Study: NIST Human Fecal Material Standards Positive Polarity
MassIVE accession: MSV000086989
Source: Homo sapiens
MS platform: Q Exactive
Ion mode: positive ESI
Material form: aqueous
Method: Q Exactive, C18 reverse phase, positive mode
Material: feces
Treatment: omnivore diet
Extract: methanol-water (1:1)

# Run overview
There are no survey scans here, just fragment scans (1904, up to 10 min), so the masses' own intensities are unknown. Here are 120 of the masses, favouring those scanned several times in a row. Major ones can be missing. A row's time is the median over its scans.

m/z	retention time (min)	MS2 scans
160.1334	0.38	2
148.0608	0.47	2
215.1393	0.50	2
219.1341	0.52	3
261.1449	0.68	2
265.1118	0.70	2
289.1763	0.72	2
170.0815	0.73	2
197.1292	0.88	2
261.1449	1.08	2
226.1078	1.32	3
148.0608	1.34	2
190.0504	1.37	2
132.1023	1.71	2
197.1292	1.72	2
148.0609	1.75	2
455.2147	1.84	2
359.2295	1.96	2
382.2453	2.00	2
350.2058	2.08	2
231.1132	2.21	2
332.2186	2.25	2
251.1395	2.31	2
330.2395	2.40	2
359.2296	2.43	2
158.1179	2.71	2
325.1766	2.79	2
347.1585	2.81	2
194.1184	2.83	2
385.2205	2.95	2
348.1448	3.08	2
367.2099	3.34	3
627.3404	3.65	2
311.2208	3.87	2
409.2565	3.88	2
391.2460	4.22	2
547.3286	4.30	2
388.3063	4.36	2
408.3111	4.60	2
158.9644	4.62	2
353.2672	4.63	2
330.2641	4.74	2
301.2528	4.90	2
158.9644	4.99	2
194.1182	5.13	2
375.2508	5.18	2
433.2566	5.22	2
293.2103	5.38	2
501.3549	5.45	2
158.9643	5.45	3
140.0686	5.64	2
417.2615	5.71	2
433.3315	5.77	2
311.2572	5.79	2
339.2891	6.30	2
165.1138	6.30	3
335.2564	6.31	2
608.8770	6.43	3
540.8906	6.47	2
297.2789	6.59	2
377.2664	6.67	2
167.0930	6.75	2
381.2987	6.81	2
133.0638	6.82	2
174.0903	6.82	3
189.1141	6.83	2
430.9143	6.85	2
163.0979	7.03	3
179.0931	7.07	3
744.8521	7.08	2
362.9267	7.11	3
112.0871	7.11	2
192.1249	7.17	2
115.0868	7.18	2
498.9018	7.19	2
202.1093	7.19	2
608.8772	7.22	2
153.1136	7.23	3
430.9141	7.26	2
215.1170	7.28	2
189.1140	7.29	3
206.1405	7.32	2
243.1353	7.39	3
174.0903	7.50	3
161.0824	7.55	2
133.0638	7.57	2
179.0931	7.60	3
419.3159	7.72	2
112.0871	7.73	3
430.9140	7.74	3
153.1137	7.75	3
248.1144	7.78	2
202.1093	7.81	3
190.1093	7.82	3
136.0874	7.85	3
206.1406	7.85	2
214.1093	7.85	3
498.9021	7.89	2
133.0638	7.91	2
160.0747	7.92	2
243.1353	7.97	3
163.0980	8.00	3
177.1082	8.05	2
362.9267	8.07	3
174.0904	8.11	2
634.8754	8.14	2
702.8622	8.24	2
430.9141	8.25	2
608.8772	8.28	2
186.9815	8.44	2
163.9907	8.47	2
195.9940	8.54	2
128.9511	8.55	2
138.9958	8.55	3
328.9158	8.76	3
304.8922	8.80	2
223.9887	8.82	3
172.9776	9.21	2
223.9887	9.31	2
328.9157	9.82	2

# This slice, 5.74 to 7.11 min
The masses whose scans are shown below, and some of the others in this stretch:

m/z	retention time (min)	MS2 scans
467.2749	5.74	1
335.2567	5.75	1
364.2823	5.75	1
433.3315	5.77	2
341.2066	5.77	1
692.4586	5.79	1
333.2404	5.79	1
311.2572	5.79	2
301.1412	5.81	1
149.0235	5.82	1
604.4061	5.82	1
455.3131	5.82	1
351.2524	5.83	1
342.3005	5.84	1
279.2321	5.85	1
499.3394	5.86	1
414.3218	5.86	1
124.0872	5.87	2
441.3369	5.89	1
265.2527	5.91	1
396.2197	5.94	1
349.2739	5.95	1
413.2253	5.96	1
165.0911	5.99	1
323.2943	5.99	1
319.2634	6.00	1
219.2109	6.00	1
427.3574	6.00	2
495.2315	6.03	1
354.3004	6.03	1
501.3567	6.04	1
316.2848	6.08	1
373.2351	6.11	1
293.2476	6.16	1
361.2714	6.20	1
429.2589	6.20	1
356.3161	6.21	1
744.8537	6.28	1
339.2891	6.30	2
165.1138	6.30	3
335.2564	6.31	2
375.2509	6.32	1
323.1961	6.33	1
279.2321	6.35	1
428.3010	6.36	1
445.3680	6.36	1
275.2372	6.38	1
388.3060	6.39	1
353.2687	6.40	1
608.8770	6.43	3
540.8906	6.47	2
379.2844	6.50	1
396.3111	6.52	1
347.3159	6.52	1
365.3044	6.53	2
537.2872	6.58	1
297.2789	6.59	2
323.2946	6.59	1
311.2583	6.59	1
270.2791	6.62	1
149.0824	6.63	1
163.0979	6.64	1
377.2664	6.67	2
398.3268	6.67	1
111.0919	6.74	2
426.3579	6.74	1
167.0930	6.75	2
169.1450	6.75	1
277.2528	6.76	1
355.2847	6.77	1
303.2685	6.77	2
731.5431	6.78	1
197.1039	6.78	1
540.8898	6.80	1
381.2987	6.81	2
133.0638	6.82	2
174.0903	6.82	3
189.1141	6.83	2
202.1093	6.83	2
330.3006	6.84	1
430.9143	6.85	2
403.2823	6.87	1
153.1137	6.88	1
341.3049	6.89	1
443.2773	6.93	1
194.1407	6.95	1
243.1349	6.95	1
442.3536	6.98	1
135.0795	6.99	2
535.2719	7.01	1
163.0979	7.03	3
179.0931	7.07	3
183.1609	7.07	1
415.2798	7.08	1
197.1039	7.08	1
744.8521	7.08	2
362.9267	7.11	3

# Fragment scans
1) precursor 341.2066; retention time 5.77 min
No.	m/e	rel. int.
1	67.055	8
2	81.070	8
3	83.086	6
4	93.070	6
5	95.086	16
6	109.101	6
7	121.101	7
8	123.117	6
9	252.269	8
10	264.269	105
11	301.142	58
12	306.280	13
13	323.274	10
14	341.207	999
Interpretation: Low-mass fragments fit 123.117 C9H15+, 121.101 C9H13+, 109.101 C8H13+, 95.086 C7H11+, 93.070 C7H9+, 83.086 C6H11+, 81.070 C6H9+, 67.055 C5H7+. No formula scored well. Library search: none.

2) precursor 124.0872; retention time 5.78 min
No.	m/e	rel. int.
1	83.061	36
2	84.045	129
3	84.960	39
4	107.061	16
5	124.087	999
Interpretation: Ion formula probably C6H10N3+.

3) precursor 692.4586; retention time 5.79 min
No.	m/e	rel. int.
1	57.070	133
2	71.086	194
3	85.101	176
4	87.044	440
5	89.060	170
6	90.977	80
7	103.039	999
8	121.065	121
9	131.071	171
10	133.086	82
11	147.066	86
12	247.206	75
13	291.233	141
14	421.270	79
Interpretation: Tentatively CCCCCCCCCc1ccc(OCCOCCOCCOCCOCCOCCOCCOCCOCCOCC(=O)O)cc1 or a related isomer (C35H62O12, [M+NH4]+).
Structure candidates for C35H62O12 [M+NH4]+, most likely first: CCCCCCCCCc1ccc(OCCOCCOCCOCCOCCOCCOCCOCCOCCOCC(=O)O)cc1 0.42 | CCC(C)CCC(CC)c1ccc(OCCOCCOCCOCCOCCOCCOCCOCCOCCOCC(=O)O)cc1 0.06 | other 0.52
Peak formulas, by exact mass: 57.070 C4H9+ | 71.086 C5H11+ | 85.101 C6H13+ | 87.044 C4H7O2+ | 89.060 C4H9O2+ | 103.039 C4H7O3+ | 121.065 C8H9O+ | 131.071 C6H11O3+ | 133.086 C6H13O3+ | 147.066 C6H11O4+ | 247.206 C17H27O+ | 291.233 C19H31O2+

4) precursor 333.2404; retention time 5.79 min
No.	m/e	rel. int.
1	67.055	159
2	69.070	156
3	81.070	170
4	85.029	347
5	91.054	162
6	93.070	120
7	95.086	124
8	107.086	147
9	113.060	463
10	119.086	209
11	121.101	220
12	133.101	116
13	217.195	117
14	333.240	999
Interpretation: C19H34NaO3+; most likely C19H34O3 as [M+Na]+. No structure assigned.
Peak formulas, by exact mass: 67.055 C5H7+ | 69.070 C5H9+ | 81.070 C6H9+ | 85.029 C4H5O2+ | 91.054 C7H7+ | 93.070 C7H9+ | 95.086 C7H11+ | 107.086 C8H11+ | 113.060 C6H9O2+ | 119.086 C9H11+ | 121.101 C9H13+ | 133.101 C10H13+ | 217.195 C16H25+ | 333.240 C19H34NaO3+ precursor

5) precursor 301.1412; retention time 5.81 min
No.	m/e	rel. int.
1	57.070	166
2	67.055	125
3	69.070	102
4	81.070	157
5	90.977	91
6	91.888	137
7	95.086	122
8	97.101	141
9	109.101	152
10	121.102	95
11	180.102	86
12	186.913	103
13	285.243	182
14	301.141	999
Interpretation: Ion formula probably C16H22NaO4+.
Peak formulas, by exact mass: 57.070 C4H9+ | 67.055 C5H7+ | 69.070 C5H9+ | 81.070 C6H9+ | 95.086 C7H11+ | 97.101 C7H13+ | 109.101 C8H13+ | 121.102 C9H13+ | 301.141 C16H22NaO4+ precursor

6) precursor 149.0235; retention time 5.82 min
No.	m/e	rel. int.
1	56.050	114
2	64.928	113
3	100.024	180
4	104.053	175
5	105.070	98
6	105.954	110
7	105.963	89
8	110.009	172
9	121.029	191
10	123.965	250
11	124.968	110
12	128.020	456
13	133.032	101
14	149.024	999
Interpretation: Composition C8H5O3+; not identified further. This scan alone may not settle the call. Some main peaks are unassigned, so the spectrum may be mixed.

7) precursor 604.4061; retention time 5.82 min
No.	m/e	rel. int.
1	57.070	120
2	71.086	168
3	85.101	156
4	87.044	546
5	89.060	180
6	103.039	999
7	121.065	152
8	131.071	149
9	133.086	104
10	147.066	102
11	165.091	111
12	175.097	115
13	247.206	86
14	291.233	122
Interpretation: Tentatively CCCCCCCCCc1ccc(OCCOCCOCCOCCOCCOCCOCCOCC(=O)O)cc1 or a related isomer (C31H54O10, [M+NH4]+). Likely class: Phenol ethers.
Structure candidates for C31H54O10 [M+NH4]+, most likely first: CCCCCCCCCc1ccc(OCCOCCOCCOCCOCCOCCOCCOCC(=O)O)cc1 0.39 | CCC(C)CCC(CC)c1ccc(OCCOCCOCCOCCOCCOCCOCCOCC(=O)O)cc1 0.05 | CCCCCCC(C)(C)c1ccc(OCCOCCOCCOCCOCCOCCOCCOCC(=O)O)cc1 (in silico) 0.03 | other 0.53
Peak formulas, by exact mass: 57.070 C4H9+ | 71.086 C5H11+ | 85.101 C6H13+ | 87.044 C4H7O2+ | 89.060 C4H9O2+ | 103.039 C4H7O3+ | 121.065 C8H9O+ | 131.071 C6H11O3+ | 133.086 C6H13O3+ | 147.066 C6H11O4+ | 165.091 C10H13O2+ | 175.097 C8H15O4+ | 247.206 C17H27O+ | 291.233 C19H31O2+

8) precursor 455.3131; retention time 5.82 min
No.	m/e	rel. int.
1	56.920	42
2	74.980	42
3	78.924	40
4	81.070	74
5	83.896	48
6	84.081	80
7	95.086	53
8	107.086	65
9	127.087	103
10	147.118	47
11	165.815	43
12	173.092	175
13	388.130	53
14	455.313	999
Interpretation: Low-mass fragments fit 173.092 C7H13N2O3+, 127.087 C6H11N2O+, 107.086 C8H11+, 95.086 C7H11+, 84.081 C5H10N+, 81.070 C6H9+. Possible markers: 84.081 (lysine or pipecolate immonium). No formula scored well. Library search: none.

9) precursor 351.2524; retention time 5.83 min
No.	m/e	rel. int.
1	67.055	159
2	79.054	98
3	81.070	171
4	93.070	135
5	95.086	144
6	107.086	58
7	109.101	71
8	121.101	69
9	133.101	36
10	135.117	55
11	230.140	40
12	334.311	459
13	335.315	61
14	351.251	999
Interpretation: Ion formula probably C19H36NaO4+.
Peak formulas, by exact mass: 67.055 C5H7+ | 79.054 C6H7+ | 81.070 C6H9+ | 93.070 C7H9+ | 95.086 C7H11+ | 107.086 C8H11+ | 109.101 C8H13+ | 121.101 C9H13+ | 133.101 C10H13+ | 135.117 C10H15+ | 351.251 C19H36NaO4+ precursor

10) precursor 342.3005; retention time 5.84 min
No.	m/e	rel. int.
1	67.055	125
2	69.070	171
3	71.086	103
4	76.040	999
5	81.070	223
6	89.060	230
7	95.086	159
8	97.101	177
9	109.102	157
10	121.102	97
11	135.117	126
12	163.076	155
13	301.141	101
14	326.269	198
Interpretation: [M+H]+ of C20H39NO3; probably N-octadecanoyl-glycine, CCCCCCCCCCCCCCCCCC(=O)NCC(=O)O or a near isomer.
Structure candidates for C20H39NO3 [M+H]+, most likely first: N-octadecanoyl-glycine, CCCCCCCCCCCCCCCCCC(=O)NCC(=O)O 0.46 | other 0.54
Peak formulas, by exact mass: 67.055 C5H7+ | 69.070 C5H9+ | 71.086 C5H11+ | 76.040 C2H6NO2+ | 81.070 C6H9+ | 95.086 C7H11+ | 97.101 C7H13+ | 109.102 C8H13+ | 121.102 C9H13+ | 135.117 C10H15+ | 326.269 C19H36NO3+ loss of CH4

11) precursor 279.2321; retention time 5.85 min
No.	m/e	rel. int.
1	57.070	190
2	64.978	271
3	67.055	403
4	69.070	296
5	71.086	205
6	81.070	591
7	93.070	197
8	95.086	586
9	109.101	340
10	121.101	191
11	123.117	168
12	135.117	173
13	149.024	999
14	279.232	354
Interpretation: Composition C18H31O2+; not identified further. Likely class: Fatty Acyls.
Peak formulas, by exact mass: 57.070 C4H9+ | 67.055 C5H7+ | 69.070 C5H9+ | 71.086 C5H11+ | 81.070 C6H9+ | 93.070 C7H9+ | 95.086 C7H11+ | 109.101 C8H13+ | 121.101 C9H13+ | 123.117 C9H15+ | 135.117 C10H15+ | 279.232 C18H31O2+ precursor

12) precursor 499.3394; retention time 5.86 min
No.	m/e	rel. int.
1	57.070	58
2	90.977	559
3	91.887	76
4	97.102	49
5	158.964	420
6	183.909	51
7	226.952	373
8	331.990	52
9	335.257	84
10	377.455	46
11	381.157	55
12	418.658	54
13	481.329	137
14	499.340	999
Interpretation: Ion formula probably C29H48NaO5+. This scan alone may not settle the call.

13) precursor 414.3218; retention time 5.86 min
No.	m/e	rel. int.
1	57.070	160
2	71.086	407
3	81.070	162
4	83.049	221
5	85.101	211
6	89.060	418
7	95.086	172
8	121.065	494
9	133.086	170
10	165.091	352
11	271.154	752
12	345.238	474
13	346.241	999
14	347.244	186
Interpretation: C23H44NO5+; most likely C23H40O5 as [M+NH4]+. No structure assigned.
Structure candidates for C23H40O5 [M+NH4]+, most likely first: nonoxynol 4, CCCCCCCCCc1ccc(OCCOCCOCCOCCO)cc1 0.06 | CCCCCCC(C)(C)c1ccc(OCCOCCOCCOCCO)cc1 0.04 | other 0.90
Peak formulas, by exact mass: 57.070 C4H9+ | 71.086 C5H11+ | 81.070 C6H9+ | 83.049 C5H7O+ | 85.101 C6H13+ | 95.086 C7H11+ | 121.065 C8H9O+ | 165.091 C10H13O2+ | 271.154 C14H23O5+

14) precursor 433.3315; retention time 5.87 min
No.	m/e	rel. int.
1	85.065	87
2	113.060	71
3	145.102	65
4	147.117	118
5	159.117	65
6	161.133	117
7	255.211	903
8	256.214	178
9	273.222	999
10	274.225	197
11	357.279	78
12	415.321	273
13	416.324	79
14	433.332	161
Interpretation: Tentatively Barbourgenin, CC1C2C(CC3C4CCC5CC(O)CCC5(C)C4CCC32C)OC12CCC(CO)CO2 or a related isomer (C27H44O4, [M+H]+).
Peak formulas, by exact mass: 85.065 C5H9O+ | 113.060 C6H9O2+ | 145.102 C11H13+ | 147.117 C11H15+ | 159.117 C12H15+ | 161.133 C12H17+ | 255.211 C19H27+ | 273.222 C19H29O+ | 357.279 C24H37O2+ loss of C3H8O2 | 415.321 C27H43O3+ loss of H2O | 433.332 C27H45O4+ precursor

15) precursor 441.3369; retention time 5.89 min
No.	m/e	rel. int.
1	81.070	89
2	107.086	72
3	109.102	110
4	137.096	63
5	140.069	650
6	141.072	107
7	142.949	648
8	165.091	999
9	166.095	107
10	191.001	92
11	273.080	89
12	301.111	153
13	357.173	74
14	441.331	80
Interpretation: Ion formula probably C29H45O3+. This spectrum alone may not be enough to confirm it. Some main peaks are unassigned, so the spectrum may be mixed.

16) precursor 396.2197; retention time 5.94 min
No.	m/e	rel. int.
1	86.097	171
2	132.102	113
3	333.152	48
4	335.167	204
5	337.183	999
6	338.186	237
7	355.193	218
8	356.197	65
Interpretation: Low-mass fragments fit 132.102 C6H14NO2+, 86.097 C5H12N+. Possible markers: 86.097 (leucine or isoleucine immonium). Candidate ion formulas, none certain: C21H34NO4S+, score 0.26. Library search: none.

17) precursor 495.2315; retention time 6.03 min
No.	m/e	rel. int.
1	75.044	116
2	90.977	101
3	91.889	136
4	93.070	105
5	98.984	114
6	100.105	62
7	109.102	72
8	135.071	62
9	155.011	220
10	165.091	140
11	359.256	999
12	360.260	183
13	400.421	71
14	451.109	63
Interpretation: Low-mass fragments fit 109.102 C8H13+, 93.070 C7H9+, 75.044 C3H7O2+. Candidate ion formulas, none certain: C22H36N2NaO9+, score 0.15. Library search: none.

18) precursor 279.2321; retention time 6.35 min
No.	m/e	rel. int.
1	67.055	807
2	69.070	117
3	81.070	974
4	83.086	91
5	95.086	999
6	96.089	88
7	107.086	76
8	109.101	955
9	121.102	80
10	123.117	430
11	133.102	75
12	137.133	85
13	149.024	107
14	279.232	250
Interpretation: Composition C18H31O2+; not identified further. Likely class: Fatty Acyls.
Peak formulas, by exact mass: 67.055 C5H7+ | 69.070 C5H9+ | 81.070 C6H9+ | 83.086 C6H11+ | 95.086 C7H11+ | 107.086 C8H11+ | 109.101 C8H13+ | 121.102 C9H13+ | 123.117 C9H15+ | 133.102 C10H13+ | 137.133 C10H17+ | 279.232 C18H31O2+ precursor

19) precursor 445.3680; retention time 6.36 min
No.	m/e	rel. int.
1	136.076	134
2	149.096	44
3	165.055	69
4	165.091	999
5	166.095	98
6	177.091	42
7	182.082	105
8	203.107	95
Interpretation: Composition C29H49O3+; not identified further. Likely class: Prenol lipids.
Structure candidates for C29H48O3 [M+H]+, most likely first: Cc1c(C)c2c(c(C)c1O)CC(=O)C(C)(CCCC(C)CCCC(C)CCCC(C)C)O2 0.21 | Cc1c(C)c2c(c(C)c1O)CCC(C=O)(CCCC(C)CCCC(C)CCCC(C)C)O2 (in silico) 0.03 | other 0.76
Peak formulas, by exact mass: 149.096 C10H13O+ | 165.055 C9H9O3+ | 165.091 C10H13O2+ | 177.091 C11H13O2+ | 203.107 C13H15O2+

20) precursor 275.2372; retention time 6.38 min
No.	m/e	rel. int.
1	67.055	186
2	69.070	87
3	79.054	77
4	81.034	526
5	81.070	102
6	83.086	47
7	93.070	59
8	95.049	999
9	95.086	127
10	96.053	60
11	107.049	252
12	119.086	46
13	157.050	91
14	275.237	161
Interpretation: Composition C19H31O+; not identified further.
Peak formulas, by exact mass: 67.055 C5H7+ | 69.070 C5H9+ | 79.054 C6H7+ | 81.034 C5H5O+ | 81.070 C6H9+ | 83.086 C6H11+ | 93.070 C7H9+ | 95.049 C6H7O+ | 95.086 C7H11+ | 107.049 C7H7O+ | 119.086 C9H11+ | 275.237 C19H31O+ precursor

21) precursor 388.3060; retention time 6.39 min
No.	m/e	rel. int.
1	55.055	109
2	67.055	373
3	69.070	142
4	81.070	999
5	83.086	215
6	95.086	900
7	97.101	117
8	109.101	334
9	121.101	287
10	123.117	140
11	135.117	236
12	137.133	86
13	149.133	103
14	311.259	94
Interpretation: Tentatively 1,4r-diacetoxy-2r-hydroxy-n-heptadeca-16-ene, C=CCCCCCCCCCCCC(CC(O)COC(C)=O)OC(C)=O or a related isomer (C21H38O5, [M+NH4]+). Likely class: Fatty Acyls.
Structure candidates for C21H38O5 [M+NH4]+, most likely first: 1,4r-diacetoxy-2r-hydroxy-n-heptadeca-16-ene, C=CCCCCCCCCCCCC(CC(O)COC(C)=O)OC(C)=O 0.23 | 1,2r-diacetoxy-4r-hydroxy-n-heptadeca-16-ene, C=CCCCCCCCCCCCC(O)CC(COC(C)=O)OC(C)=O 0.10 | [(2R,4R)-2-acetyloxy-1-hydroxyheptadec-16-en-4-yl] acetate, C=CCCCCCCCCCCCC(CC(CO)OC(C)=O)OC(C)=O 0.06 | other 0.61
Peak formulas, by exact mass: 55.055 C4H7+ | 67.055 C5H7+ | 69.070 C5H9+ | 81.070 C6H9+ | 83.086 C6H11+ | 95.086 C7H11+ | 97.101 C7H13+ | 109.101 C8H13+ | 121.101 C9H13+ | 123.117 C9H15+ | 135.117 C10H15+ | 137.133 C10H17+ | 149.133 C11H17+ | 311.259 C19H35O3+ loss of C2H7NO2

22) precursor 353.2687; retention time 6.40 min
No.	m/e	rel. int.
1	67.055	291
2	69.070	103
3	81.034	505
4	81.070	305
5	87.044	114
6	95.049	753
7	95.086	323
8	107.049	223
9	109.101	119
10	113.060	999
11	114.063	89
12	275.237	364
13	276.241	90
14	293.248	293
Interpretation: Comes out with scan 21, and together they fit one molecule, C21H38O5, as [M+NH4]+ there and [M+H-H2O]+ here. That would make the ion C21H37O4+.
Peak formulas, by exact mass: 67.055 C5H7+ | 69.070 C5H9+ | 81.034 C5H5O+ | 81.070 C6H9+ | 87.044 C4H7O2+ | 95.049 C6H7O+ | 95.086 C7H11+ | 107.049 C7H7O+ | 109.101 C8H13+ | 113.060 C6H9O2+ | 275.237 C19H31O+ loss of C2H6O3 | 293.248 C19H33O2+ loss of C2H4O2

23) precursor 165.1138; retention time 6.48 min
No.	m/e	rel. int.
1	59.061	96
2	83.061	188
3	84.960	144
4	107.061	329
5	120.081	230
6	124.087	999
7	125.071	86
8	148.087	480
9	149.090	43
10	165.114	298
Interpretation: Composition C8H13N4+; not identified further.
Peak formulas, by exact mass: 59.061 C2H7N2+ | 83.061 C4H7N2+ loss of C4H6N2 | 107.061 C6H7N2+ loss of C2H6N2 | 124.087 C6H10N3+ loss of C2H3N | 148.087 C8H10N3+ loss of NH3 | 165.114 C8H13N4+ precursor

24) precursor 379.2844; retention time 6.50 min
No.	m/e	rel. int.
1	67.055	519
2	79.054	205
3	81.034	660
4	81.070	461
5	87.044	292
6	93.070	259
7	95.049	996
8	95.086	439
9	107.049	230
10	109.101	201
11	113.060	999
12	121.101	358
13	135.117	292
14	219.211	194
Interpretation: Ion formula probably C23H39O4+.
Peak formulas, by exact mass: 67.055 C5H7+ | 79.054 C6H7+ | 81.034 C5H5O+ | 81.070 C6H9+ | 87.044 C4H7O2+ | 93.070 C7H9+ | 95.049 C6H7O+ | 95.086 C7H11+ | 107.049 C7H7O+ | 109.101 C8H13+ | 113.060 C6H9O2+ | 121.101 C9H13+ | 135.117 C10H15+ | 219.211 C16H27+

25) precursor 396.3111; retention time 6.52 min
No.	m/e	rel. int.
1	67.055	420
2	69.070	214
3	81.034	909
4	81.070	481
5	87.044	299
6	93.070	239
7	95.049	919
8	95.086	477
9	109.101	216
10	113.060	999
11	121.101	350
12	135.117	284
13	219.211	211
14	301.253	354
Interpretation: Composition C23H42NO4+; not identified further.
Peak formulas, by exact mass: 67.055 C5H7+ | 69.070 C5H9+ | 81.034 C5H5O+ | 81.070 C6H9+ | 87.044 C4H7O2+ | 93.070 C7H9+ | 95.049 C6H7O+ | 95.086 C7H11+ | 109.101 C8H13+ | 113.060 C6H9O2+ | 121.101 C9H13+ | 135.117 C10H15+ | 219.211 C16H27+ | 301.253 C21H33O+

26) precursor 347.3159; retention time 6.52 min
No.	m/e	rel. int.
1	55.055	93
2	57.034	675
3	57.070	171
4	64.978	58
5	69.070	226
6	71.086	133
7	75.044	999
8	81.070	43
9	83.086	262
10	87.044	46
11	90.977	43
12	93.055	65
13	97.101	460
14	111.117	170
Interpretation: C20H43O4+; most likely C20H42O4 as [M+H]+. No structure assigned.
Structure candidates for C20H42O4 [M+H]+, most likely first: 3-(2-hydroxyheptadecoxy)propane-1,2-diol, CCCCCCCCCCCCCCCC(O)COCC(O)CO 0.05 | 1-O-(2R-methoxy-hexadecyl)-glycerol, CCCCCCCCCCCCCCC(COCC(O)CO)OC 0.05 | other 0.90
Peak formulas, by exact mass: 55.055 C4H7+ | 57.034 C3H5O+ | 57.070 C4H9+ | 69.070 C5H9+ | 71.086 C5H11+ | 75.044 C3H7O2+ | 81.070 C6H9+ | 83.086 C6H11+ | 87.044 C4H7O2+ | 93.055 C3H9O3+ | 97.101 C7H13+ | 111.117 C8H15+

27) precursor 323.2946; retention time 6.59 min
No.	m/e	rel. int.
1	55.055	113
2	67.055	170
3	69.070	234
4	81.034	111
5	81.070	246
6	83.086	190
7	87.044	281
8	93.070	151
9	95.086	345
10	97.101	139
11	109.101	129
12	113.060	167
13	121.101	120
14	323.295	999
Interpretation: Composition C21H39O2+; not identified further. Likely class: Fatty Acyls.
Peak formulas, by exact mass: 55.055 C4H7+ | 67.055 C5H7+ | 69.070 C5H9+ | 81.034 C5H5O+ | 81.070 C6H9+ | 83.086 C6H11+ | 87.044 C4H7O2+ | 93.070 C7H9+ | 95.086 C7H11+ | 97.101 C7H13+ | 109.101 C8H13+ | 113.060 C6H9O2+ | 121.101 C9H13+ | 323.295 C21H39O2+ precursor

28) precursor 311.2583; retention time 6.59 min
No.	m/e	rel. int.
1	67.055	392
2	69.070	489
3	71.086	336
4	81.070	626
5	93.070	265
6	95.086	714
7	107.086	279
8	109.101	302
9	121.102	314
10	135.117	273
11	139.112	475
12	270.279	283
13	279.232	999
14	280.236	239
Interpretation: Composition C19H35O3+; not identified further. Likely class: Fatty Acyls.
Peak formulas, by exact mass: 67.055 C5H7+ | 69.070 C5H9+ | 71.086 C5H11+ | 81.070 C6H9+ | 93.070 C7H9+ | 95.086 C7H11+ | 107.086 C8H11+ | 109.101 C8H13+ | 121.102 C9H13+ | 135.117 C10H15+ | 139.112 C9H15O+ | 279.232 C18H31O2+ loss of CH4O

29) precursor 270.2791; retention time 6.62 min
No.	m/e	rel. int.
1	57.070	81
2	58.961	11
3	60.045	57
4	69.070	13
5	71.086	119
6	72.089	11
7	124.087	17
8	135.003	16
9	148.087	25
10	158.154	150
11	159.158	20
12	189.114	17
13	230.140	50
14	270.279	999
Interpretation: C17H36NO+; most likely C17H35NO as [M+H]+. No structure assigned.
Structure candidates for C17H35NO [M+H]+, most likely first: N,N-bis(2-ethylhexyl)formamide, CCCCC(CC)CN(C=O)CC(CC)CCCC 0.28 | N,N-dioctylformamide, CCCCCCCCN(C=O)CCCCCCCC 0.06 | N-octylnonanamide, CCCCCCCCNC(=O)CCCCCCCC 0.04 | other 0.62
Peak formulas, by exact mass: 57.070 C4H9+ | 60.045 C2H6NO+ | 69.070 C5H9+ | 71.086 C5H11+ | 158.154 C9H20NO+ | 270.279 C17H36NO+ precursor

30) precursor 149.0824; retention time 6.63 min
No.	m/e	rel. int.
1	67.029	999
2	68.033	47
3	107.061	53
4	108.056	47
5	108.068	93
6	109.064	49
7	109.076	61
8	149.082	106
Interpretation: Composition C7H9N4+; not identified further.
Peak formulas, by exact mass: 67.029 C3H3N2+ loss of C4H6N2 | 107.061 C6H7N2+ loss of CH2N2 | 108.056 C5H6N3+ loss of C2H3N | 109.076 C6H9N2+ loss of CN2 | 149.082 C7H9N4+ precursor

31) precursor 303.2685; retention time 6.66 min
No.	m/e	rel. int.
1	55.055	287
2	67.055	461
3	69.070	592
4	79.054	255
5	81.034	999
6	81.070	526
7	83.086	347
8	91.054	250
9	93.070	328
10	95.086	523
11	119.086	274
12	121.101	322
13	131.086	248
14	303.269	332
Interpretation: Composition C21H35O+; not identified further.
Peak formulas, by exact mass: 55.055 C4H7+ | 67.055 C5H7+ | 69.070 C5H9+ | 79.054 C6H7+ | 81.034 C5H5O+ | 81.070 C6H9+ | 83.086 C6H11+ | 91.054 C7H7+ | 93.070 C7H9+ | 95.086 C7H11+ | 119.086 C9H11+ | 121.101 C9H13+ | 131.086 C10H11+ | 303.269 C21H35O+ precursor

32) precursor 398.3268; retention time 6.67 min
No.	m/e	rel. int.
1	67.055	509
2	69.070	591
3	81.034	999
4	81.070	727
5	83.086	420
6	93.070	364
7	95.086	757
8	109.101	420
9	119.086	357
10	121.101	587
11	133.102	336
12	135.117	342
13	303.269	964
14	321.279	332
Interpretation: C23H44NO4+; most likely C23H40O4 as [M+NH4]+. No structure assigned.
Structure candidates for C23H40O4 [M+NH4]+, most likely first: Persin, CCCCCC=CCC=CCCCCCCCC(=O)CC(O)COC(C)=O 0.20 | other 0.80
Peak formulas, by exact mass: 67.055 C5H7+ | 69.070 C5H9+ | 81.034 C5H5O+ | 81.070 C6H9+ | 83.086 C6H11+ | 93.070 C7H9+ | 95.086 C7H11+ | 109.101 C8H13+ | 119.086 C9H11+ | 121.101 C9H13+ | 133.102 C10H13+ | 135.117 C10H15+ | 303.269 C21H35O+ | 321.279 C21H37O2+ loss of C2H7NO2

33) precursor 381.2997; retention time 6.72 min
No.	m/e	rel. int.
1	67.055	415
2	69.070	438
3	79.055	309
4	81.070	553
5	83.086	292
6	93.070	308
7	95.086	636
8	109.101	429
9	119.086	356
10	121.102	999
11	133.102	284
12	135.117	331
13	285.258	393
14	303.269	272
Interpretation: C23H41O4+; most likely C23H40O4 as [M+H]+. No structure assigned.
Peak formulas, by exact mass: 67.055 C5H7+ | 69.070 C5H9+ | 79.055 C6H7+ | 81.070 C6H9+ | 83.086 C6H11+ | 93.070 C7H9+ | 95.086 C7H11+ | 109.101 C8H13+ | 119.086 C9H11+ | 121.102 C9H13+ | 133.102 C10H13+ | 135.117 C10H15+ | 285.258 C21H33+ | 303.269 C21H35O+ loss of C2H6O3

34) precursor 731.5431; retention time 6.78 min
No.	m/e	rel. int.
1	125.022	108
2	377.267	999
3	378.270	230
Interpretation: C42H76NaO8+; most likely C21H38O4 as [2M+Na]+. No structure assigned. Another ion of the same compound would help confirm this.
Peak formulas, by exact mass: 125.022 C4H6NaO3+ | 377.267 C21H38NaO4+

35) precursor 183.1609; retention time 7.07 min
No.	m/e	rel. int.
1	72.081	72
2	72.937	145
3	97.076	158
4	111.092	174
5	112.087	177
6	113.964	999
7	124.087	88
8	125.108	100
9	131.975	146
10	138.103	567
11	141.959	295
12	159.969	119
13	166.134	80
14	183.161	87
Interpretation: Ion formula probably C9H19N4+. This spectrum alone may not be enough to confirm it. Some main peaks are unassigned, so the spectrum may be mixed.

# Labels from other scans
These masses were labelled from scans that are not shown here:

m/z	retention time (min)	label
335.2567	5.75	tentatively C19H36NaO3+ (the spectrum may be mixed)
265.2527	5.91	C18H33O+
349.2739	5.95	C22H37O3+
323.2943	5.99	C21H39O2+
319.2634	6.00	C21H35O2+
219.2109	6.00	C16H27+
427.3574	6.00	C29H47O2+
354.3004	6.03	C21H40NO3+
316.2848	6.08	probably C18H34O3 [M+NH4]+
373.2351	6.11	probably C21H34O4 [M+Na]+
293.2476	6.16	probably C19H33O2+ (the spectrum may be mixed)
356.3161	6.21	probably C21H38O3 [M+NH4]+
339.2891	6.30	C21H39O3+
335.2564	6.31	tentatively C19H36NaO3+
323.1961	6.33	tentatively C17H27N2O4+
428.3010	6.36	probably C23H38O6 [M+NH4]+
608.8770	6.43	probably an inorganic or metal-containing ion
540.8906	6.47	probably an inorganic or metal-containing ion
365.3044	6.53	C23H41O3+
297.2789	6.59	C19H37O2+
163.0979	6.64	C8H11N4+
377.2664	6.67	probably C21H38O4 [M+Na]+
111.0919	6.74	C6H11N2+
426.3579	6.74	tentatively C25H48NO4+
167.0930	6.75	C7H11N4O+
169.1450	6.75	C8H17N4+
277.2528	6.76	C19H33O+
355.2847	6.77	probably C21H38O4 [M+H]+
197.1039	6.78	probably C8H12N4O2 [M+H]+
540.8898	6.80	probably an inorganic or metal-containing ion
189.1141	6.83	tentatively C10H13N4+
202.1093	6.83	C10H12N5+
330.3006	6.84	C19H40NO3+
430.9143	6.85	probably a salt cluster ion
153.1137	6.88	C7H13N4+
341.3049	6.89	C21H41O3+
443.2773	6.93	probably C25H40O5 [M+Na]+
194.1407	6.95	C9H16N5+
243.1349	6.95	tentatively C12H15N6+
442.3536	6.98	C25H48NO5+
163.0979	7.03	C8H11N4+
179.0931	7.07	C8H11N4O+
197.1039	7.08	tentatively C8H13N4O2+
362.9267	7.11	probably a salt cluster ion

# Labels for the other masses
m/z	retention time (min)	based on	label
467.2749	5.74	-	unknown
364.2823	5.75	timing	probably [M+Na]+ of the molecule that gives 342.3005 (likely N-octadecanoyl-glycine or an isomer)
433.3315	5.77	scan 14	tentatively Barbourgenin or an isomer, C27H44O4 [M+H]+
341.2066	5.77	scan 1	unknown
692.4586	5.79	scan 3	tentatively CCCCCCCCCc1ccc(OCCOCCOCCOCCOCCOCCOCCOCCOCCOCC(=O)O)cc1 or an isomer, C35H62O12 [M+NH4]+, usually a lab contaminant
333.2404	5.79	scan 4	probably C19H34O3 [M+Na]+
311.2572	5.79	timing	probably [M+H]+ of the molecule that gives 333.2404 (C19H34O3)
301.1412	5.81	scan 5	tentatively C16H22NaO4+
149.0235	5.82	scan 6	probably C8H5O3+ (the spectrum may be mixed)
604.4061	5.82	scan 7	tentatively CCCCCCCCCc1ccc(OCCOCCOCCOCCOCCOCCOCCOCC(=O)O)cc1 or an isomer, C31H54O10 [M+NH4]+, usually a lab contaminant
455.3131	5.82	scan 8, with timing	probably [M+Na]+ of the molecule that gives 433.3315 (tentatively Barbourgenin or an isomer)
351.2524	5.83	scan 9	tentatively C19H36NaO4+
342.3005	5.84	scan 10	likely N-octadecanoyl-glycine or an isomer, C20H39NO3 [M+H]+
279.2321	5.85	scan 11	C18H31O2+
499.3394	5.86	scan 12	tentatively C29H48NaO5+
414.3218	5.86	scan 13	probably C23H40O5 [M+NH4]+
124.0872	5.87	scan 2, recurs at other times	tentatively C6H10N3+ (perhaps background, or a peak's tail)
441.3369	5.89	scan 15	tentatively C29H45O3+ (the spectrum may be mixed)
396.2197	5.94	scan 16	unknown
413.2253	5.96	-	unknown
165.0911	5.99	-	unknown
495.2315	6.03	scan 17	unknown
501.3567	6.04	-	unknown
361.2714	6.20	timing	probably [M+Na]+ of the molecule that gives 356.3161 (C21H38O3)
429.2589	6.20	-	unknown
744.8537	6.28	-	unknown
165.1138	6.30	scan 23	C8H13N4+
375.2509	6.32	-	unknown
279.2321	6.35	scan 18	C18H31O2+
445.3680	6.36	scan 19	C29H49O3+
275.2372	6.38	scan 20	C19H31O+
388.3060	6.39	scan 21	tentatively 1,4r-diacetoxy-2r-hydroxy-n-heptadeca-16-ene or an isomer, C21H38O5 [M+NH4]+
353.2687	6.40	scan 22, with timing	probably [M+H-H2O]+ of the molecule that gives 388.3060 (tentatively 1,4r-diacetoxy-2r-hydroxy-n-heptadeca-16-ene or an isomer)
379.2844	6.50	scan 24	tentatively C23H39O4+
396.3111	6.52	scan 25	C23H42NO4+
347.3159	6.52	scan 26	probably C20H42O4 [M+H]+
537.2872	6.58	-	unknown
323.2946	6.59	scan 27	C21H39O2+
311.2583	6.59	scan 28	C19H35O3+
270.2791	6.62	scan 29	probably C17H35NO [M+H]+
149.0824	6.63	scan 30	C7H9N4+
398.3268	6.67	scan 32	probably C23H40O4 [M+NH4]+
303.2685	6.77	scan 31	C21H35O+
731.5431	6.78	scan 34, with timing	probably [2M+Na]+ of the molecule that gives 355.2847 (C21H38O4)
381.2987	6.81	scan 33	probably C23H40O4 [M+H]+
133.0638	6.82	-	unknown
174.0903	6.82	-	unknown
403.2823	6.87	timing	probably [M+Na]+ of the molecule that gives 381.2987 (C23H40O4)
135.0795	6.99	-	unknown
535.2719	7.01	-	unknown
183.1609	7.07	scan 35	tentatively C9H19N4+ (the spectrum may be mixed)
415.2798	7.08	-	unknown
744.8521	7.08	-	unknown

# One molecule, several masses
- At 5.77 min, 2 masses probably come from one molecule, tentatively Barbourgenin or an isomer (C27H44O4): 433.3315 [M+H]+ and 455.3131 [M+Na]+.
- At 5.79 min, 2 masses probably come from one molecule, C19H34O3: 333.2404 [M+Na]+ and 311.2572 [M+H]+.
- At 5.84 min, 2 masses probably come from one molecule, likely N-octadecanoyl-glycine or an isomer (C20H39NO3): 342.3005 [M+H]+ and 364.2823 [M+Na]+.
- At 6.21 min, 2 masses probably come from one molecule, C21H38O3: 356.3161 [M+NH4]+ and 361.2714 [M+Na]+.
- At 6.39 min, 2 masses probably come from one molecule, tentatively 1,4r-diacetoxy-2r-hydroxy-n-heptadeca-16-ene or an isomer (C21H38O5): 388.3060 [M+NH4]+ and 353.2687 [M+H-H2O]+.
- At 6.77 min, 2 masses probably come from one molecule, C21H38O4: 355.2847 [M+H]+ and 731.5431 [2M+Na]+.
- At 6.81 min, 2 masses probably come from one molecule, C23H40O4: 381.2987 [M+H]+ and 403.2823 [M+Na]+.